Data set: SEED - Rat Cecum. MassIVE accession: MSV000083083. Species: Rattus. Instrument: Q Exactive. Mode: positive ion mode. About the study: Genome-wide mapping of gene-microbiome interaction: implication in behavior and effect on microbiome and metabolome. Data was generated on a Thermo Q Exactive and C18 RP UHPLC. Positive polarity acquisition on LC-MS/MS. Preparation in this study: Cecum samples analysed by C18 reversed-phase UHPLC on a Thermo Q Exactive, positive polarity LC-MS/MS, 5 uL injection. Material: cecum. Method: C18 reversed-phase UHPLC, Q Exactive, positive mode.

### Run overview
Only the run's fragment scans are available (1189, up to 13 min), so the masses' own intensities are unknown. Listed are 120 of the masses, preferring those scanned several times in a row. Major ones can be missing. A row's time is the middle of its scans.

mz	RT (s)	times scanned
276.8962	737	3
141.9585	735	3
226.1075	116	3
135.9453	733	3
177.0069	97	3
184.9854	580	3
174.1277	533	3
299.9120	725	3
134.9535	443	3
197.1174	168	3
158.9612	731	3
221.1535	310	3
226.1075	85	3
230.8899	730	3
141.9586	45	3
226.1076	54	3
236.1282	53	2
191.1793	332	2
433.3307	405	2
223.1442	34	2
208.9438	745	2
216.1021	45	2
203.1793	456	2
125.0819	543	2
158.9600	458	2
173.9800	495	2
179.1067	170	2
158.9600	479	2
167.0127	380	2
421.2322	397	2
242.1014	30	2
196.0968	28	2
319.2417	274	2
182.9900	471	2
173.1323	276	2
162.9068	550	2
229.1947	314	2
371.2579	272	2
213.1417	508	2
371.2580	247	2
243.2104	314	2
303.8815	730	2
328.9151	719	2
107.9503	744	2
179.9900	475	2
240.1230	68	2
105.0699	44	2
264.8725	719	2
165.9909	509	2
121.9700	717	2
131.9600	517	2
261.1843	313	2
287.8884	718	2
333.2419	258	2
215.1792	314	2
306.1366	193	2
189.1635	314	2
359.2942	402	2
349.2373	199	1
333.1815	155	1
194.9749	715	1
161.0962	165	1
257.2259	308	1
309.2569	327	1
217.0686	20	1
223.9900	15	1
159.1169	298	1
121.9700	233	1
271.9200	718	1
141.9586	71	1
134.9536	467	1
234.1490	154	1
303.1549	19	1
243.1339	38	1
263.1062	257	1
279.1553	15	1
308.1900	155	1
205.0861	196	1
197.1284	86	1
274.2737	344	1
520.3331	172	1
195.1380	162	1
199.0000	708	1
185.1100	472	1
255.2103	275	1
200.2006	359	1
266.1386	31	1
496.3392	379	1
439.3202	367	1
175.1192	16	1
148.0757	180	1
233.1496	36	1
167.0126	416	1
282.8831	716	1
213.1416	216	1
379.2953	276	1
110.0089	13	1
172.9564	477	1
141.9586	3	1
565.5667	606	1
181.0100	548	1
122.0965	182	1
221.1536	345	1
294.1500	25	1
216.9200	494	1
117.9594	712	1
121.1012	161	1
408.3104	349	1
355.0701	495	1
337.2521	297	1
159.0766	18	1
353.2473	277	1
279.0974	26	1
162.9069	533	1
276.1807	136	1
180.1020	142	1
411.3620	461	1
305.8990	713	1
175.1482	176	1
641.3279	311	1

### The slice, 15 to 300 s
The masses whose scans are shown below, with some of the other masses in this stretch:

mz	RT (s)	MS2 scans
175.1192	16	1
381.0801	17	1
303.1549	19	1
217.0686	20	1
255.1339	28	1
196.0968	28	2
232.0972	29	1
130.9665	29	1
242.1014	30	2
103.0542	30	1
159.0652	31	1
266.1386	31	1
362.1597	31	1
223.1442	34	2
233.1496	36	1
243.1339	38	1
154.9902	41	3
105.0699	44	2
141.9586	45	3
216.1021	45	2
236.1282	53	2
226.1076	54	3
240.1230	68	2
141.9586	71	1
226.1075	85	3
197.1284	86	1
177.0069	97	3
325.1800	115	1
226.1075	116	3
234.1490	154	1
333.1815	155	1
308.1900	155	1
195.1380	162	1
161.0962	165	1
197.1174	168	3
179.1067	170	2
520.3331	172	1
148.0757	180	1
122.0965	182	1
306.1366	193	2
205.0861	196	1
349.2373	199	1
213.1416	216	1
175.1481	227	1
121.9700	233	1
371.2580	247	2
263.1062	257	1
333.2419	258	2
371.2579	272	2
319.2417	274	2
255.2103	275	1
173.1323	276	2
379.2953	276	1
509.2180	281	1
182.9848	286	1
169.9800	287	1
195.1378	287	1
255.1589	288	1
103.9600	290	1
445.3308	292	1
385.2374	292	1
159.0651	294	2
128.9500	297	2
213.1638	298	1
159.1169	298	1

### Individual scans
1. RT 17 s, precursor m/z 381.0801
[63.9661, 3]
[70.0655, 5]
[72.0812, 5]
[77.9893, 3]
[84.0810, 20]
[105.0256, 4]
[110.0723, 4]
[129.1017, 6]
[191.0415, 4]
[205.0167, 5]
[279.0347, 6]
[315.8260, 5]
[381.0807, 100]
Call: Likely inorganic or metal-containing ion. A better scan would help confirm this.

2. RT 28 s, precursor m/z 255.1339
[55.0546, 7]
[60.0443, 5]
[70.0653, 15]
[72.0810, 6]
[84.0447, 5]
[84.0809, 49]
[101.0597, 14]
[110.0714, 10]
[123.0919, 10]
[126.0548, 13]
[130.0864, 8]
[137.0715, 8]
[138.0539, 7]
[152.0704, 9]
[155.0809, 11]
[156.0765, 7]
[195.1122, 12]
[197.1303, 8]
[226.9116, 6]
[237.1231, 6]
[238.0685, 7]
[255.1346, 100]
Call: Best ion formula, uncertain: C12H19N2O4+.
Peak formulas, by exact mass: 55.0546 C4H7+; 60.0443 C2H6NO+ (loss of C10H13NO3); 70.0653 C4H8N+ (loss of C8H11NO4); 72.0810 C4H10N+ (loss of C8H9NO4); 84.0447 C4H6NO+ (loss of C8H13NO3); 84.0809 C5H10N+ (loss of C7H9NO4); 101.0597 C5H9O2+ (loss of C7H10N2O2); 123.0919 C7H11N2+ (loss of C5H8O4); 126.0548 C6H8NO2+ (loss of C6H11NO2); 130.0864 C6H12NO2+ (loss of C6H7NO2); 137.0715 C7H9N2O+ (loss of C5H10O3); 152.0704 C8H10NO2+ (loss of C4H9NO2); 155.0809 C7H11N2O2+ (loss of C5H8O2); 195.1122 C10H15N2O2+ (loss of C2H4O2); 237.1231 C12H17N2O3+ (loss of H2O); 255.1346 C12H19N2O4+ precursor
Ranked candidates for C12H18N2O4 [M+H]+: Furosine, NC(CCCCNCC(=O)c1ccco1)C(=O)O 5%; Pyridosine, Cc1cc(=O)c(O)cn1CCCCC(N)C(=O)O 5%; none of these 90%

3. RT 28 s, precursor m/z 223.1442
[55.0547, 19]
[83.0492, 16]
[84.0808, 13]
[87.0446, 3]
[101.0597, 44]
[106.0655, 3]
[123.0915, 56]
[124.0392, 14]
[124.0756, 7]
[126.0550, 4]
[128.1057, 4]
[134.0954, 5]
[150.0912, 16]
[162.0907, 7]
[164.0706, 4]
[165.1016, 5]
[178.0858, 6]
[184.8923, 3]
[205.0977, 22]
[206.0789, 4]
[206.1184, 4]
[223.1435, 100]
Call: Ion formula C12H19N2O2+; adduct and structure open. A better scan would help confirm this.
Peak formulas, by exact mass: 55.0547 C4H7+ (loss of C8H12N2O2); 83.0492 C5H7O+ (loss of C7H12N2O); 84.0808 C5H10N+ (loss of C7H9NO2); 87.0446 C4H7O2+ (loss of C8H12N2); 101.0597 C5H9O2+ (loss of C7H10N2); 106.0655 C7H8N+ (loss of C5H11NO2); 123.0915 C7H11N2+ (loss of C5H8O2); 124.0392 C6H6NO2+ (loss of C6H13N); 124.0756 C7H10NO+ (loss of C5H9NO); 126.0550 C6H8NO2+ (loss of C6H11N); 134.0954 C9H12N+ (loss of C3H7NO2); 150.0912 C9H12NO+ (loss of C3H7NO); 162.0907 C10H12NO+ (loss of C2H7NO); 164.0706 C9H10NO2+ (loss of C3H9N); 165.1016 C9H13N2O+ (loss of C3H6O); 178.0858 C10H12NO2+ (loss of C2H7N); 206.1184 C12H16NO2+ (loss of NH3); 223.1435 C12H19N2O2+ precursor

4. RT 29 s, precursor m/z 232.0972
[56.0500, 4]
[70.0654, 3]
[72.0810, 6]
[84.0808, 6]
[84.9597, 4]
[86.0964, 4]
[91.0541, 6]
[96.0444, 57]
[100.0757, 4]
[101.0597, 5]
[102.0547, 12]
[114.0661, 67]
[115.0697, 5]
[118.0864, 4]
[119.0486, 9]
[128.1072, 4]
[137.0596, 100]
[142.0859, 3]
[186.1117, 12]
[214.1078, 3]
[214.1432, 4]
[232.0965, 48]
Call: Best ion formula, uncertain: C13H14NO3+.
Peak formulas, by exact mass: 84.0808 C5H10N+ (loss of C8H4O3); 91.0541 C7H7+ (loss of C6H7NO3); 96.0444 C5H6NO+ (loss of C8H8O2); 100.0757 C5H10NO+ (loss of C8H4O2); 101.0597 C5H9O2+ (loss of C8H5NO); 102.0547 C4H8NO2+ (loss of C9H6O); 119.0486 C8H7O+ (loss of C5H7NO2); 137.0596 C8H9O2+ (loss of C5H5NO); 232.0965 C13H14NO3+ precursor
Ranked candidates for C13H14NO3 [M]+: Oc1ccc[n+](CCc2ccc(O)c(O)c2)c1 (in silico) 18%; none of these 82%

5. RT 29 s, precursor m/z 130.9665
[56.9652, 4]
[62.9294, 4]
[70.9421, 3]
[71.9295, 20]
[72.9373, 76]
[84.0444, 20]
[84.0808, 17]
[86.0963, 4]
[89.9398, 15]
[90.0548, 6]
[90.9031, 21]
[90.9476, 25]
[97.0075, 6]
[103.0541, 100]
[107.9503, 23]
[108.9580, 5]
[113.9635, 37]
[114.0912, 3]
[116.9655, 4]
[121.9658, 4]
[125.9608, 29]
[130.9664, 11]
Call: Reads as iron adduct ion (FeC2H5NO2+).

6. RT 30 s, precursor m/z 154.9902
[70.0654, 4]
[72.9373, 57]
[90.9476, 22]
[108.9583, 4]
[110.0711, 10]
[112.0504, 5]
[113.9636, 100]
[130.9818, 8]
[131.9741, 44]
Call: Likely inorganic or metal-containing ion.

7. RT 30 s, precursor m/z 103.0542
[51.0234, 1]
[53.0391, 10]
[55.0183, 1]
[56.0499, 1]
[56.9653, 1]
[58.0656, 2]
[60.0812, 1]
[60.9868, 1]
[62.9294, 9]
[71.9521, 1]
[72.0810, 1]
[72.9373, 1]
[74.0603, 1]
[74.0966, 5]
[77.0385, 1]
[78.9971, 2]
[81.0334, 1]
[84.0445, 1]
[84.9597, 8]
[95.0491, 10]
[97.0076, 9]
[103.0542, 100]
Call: Ion formula C8H7+; adduct and structure open. A better scan would help confirm this.

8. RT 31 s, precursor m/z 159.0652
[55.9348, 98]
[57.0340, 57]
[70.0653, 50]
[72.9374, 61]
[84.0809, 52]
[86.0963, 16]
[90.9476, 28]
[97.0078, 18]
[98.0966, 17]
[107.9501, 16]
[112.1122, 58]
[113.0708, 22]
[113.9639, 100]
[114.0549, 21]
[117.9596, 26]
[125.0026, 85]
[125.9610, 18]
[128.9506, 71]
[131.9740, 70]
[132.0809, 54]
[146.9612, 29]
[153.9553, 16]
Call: Likely inorganic or metal-containing ion. A better scan would help confirm this.

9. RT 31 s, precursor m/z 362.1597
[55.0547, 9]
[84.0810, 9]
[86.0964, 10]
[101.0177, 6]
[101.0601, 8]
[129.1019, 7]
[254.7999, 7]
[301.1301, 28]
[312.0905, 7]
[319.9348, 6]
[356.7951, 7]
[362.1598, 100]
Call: Ranked ion formulas (unconfirmed): C19H24NO6+, score 0.67. If C19H24NO6+: assigned product ions: 101.0601 C5H9O2+, 55.0547 C4H7+.

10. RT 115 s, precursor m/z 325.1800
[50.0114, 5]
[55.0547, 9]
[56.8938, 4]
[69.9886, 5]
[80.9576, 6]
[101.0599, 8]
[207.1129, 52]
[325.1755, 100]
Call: Small ions: 101.0599 C5H9O2+, 55.0547 C4H7+.

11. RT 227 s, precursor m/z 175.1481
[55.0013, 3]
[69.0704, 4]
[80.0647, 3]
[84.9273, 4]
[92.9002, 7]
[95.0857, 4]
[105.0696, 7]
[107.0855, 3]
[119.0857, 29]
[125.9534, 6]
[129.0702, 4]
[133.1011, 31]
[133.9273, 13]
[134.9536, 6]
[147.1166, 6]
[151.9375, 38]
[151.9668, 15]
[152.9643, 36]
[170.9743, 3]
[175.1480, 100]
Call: Ion formula C13H19+; adduct and structure open. A better scan would help confirm this.

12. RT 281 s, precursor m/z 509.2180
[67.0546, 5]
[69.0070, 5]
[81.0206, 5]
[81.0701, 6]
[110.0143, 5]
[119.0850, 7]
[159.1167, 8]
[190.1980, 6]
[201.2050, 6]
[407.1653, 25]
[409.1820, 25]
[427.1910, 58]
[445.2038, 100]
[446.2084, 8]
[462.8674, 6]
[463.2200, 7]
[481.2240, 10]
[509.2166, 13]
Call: Precursor loses CO to 481.2240, CH2O2 + H2O to 445.2038. Small ions: 159.1167 C12H15+, 119.0850 C9H11+, 81.0701 C6H9+.

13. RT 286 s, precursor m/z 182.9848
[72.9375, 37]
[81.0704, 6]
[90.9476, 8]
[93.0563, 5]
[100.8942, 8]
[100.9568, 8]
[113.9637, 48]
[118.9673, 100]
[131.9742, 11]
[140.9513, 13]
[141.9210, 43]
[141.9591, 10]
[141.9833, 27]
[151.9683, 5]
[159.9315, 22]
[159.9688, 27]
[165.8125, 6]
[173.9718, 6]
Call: Likely inorganic or metal-containing ion.

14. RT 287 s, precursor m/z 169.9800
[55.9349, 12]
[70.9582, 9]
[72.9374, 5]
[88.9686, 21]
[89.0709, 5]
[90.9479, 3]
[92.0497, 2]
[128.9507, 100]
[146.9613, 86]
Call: Likely inorganic or metal-containing ion.

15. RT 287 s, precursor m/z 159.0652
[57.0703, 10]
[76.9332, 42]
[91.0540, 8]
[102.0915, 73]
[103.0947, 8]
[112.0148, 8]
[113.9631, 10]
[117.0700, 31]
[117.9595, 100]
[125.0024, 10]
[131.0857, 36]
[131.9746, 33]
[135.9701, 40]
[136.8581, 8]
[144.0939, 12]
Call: Likely inorganic or metal-containing ion. A better scan would help confirm this.

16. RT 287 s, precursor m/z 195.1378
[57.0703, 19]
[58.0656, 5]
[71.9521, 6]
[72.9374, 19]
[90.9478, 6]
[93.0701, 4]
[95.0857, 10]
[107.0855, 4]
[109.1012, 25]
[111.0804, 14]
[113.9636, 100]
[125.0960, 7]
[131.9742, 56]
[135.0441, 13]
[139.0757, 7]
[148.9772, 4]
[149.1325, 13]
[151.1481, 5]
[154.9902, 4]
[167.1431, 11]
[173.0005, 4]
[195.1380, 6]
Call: Ion C12H19O2+, likely [M+H]+ of C12H18O2; structure open. Some main peaks are unassigned, so the spectrum may be mixed.

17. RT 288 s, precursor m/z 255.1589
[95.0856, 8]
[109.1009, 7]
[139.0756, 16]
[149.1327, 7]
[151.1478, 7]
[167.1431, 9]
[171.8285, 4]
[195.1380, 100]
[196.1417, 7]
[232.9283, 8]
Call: Ion C14H23O4+, likely [M+H]+ of C14H22O4; structure open.
Peak formulas, by exact mass: 95.0856 C7H11+ (loss of C7H12O4); 109.1009 C8H13+ (loss of C6H10O4); 139.0756 C8H11O2+ (loss of C6H12O2); 149.1327 C11H17+ (loss of C3H6O4); 151.1478 C11H19+ (loss of C3H4O4); 167.1431 C11H19O+ (loss of C3H4O3); 195.1380 C12H19O2+ (loss of C2H4O2)

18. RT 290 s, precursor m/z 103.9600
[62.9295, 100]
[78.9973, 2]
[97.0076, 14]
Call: Likely inorganic or metal-containing ion.

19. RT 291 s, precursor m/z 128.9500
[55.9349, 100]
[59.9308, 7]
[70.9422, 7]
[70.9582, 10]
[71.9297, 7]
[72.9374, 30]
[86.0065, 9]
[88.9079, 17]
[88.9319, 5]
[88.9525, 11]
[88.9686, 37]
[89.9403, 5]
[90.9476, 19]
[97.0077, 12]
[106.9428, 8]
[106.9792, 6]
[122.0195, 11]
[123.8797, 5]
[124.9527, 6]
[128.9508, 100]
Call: Likely inorganic or metal-containing ion.

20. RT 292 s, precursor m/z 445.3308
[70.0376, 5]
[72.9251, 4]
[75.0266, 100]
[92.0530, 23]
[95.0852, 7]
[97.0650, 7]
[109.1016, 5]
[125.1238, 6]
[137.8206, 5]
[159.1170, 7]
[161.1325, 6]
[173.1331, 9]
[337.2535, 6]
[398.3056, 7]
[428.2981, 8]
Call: Ion formula C28H45O4+; adduct and structure open. A better scan would help confirm this. Some main peaks are unassigned, so the spectrum may be mixed.

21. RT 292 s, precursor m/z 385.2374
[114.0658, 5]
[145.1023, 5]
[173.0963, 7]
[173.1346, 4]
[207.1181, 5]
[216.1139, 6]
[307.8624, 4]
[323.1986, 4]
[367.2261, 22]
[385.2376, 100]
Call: Ion formula C24H33O4+; adduct and structure open. A better scan would help confirm this.
Peak formulas, by exact mass: 173.0963 C12H13O+; 216.1139 C14H16O2+•; 367.2261 C24H31O3+ (loss of H2O); 385.2376 C24H33O4+ precursor
Ranked candidates for C24H32O4 [M+H]+: C=C1CC2(C)C(CCC2(O)C(=C)CCC(=O)O)C2CCC3=CC(=O)CCC3C12 10%; CC12CCC(=O)C=C1C1CC1C1C2CCC2(C)C1C1CC1C2(O)CCC(=O)O 8%; CC12CCC3C4CCC(=O)C=C4C4(CC4)CC3C1C1CC1C2(O)CCC(=O)O 6%; none of these 76%

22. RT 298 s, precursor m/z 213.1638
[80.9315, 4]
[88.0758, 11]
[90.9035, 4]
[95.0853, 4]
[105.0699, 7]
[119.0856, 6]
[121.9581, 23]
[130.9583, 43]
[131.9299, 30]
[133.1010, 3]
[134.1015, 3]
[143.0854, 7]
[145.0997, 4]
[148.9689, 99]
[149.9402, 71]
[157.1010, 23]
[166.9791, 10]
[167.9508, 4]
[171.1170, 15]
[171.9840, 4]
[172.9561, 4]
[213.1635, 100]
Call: Ion formula C16H21+; adduct and structure open. A better scan would help confirm this. Some main peaks are unassigned, so the spectrum may be mixed.

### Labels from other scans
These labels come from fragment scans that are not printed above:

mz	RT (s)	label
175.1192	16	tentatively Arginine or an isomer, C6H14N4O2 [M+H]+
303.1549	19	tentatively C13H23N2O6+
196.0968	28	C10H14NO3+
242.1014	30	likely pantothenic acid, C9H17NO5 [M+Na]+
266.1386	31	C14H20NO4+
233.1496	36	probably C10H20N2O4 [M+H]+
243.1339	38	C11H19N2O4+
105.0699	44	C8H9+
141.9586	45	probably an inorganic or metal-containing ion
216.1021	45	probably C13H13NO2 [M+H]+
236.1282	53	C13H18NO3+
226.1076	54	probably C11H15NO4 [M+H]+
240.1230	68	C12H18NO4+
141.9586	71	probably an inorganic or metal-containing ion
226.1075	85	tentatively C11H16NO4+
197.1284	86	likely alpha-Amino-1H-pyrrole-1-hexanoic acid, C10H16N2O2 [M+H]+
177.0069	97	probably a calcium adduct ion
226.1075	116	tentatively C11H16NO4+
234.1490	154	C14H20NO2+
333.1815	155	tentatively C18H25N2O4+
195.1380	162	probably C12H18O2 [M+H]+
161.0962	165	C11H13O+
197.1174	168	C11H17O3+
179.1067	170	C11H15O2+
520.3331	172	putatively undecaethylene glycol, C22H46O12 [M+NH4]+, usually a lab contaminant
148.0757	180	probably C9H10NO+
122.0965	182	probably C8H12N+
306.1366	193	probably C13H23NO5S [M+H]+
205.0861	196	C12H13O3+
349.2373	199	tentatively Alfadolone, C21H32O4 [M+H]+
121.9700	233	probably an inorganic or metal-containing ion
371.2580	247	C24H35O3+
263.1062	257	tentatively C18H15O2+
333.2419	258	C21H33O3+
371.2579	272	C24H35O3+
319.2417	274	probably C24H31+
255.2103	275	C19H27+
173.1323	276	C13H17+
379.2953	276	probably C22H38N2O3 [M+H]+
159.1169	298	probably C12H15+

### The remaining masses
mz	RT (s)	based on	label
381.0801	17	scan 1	probably an inorganic or metal-containing ion
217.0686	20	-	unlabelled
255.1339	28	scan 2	tentatively C12H19N2O4+
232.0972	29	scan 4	tentatively C13H14NO3+
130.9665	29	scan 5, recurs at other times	probably an iron adduct ion (perhaps background, or a peak's tail)
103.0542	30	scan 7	probably C8H7+
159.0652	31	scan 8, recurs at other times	probably an inorganic or metal-containing ion (perhaps background, or a peak's tail)
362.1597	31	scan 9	unlabelled
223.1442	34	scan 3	probably C12H19N2O2+
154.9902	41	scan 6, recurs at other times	probably an inorganic or metal-containing ion (perhaps background, or a peak's tail)
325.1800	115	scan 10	unlabelled
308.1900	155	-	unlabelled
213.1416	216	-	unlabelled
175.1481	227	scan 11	probably C13H19+
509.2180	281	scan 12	unlabelled
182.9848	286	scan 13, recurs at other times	probably an inorganic or metal-containing ion (perhaps background, or a peak's tail)
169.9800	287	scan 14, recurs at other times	probably an inorganic or metal-containing ion (perhaps background, or a peak's tail)
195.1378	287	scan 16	probably C12H18O2 [M+H]+ (the spectrum may be mixed)
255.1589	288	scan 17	probably C14H22O4 [M+H]+
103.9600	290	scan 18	probably an inorganic or metal-containing ion
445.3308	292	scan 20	probably C28H45O4+ (the spectrum may be mixed)
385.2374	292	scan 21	probably C24H33O4+
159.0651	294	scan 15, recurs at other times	probably an inorganic or metal-containing ion (perhaps background, or a peak's tail)
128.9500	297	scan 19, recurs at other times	probably an inorganic or metal-containing ion (perhaps background, or a peak's tail)
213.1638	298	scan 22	probably C16H21+ (the spectrum may be mixed)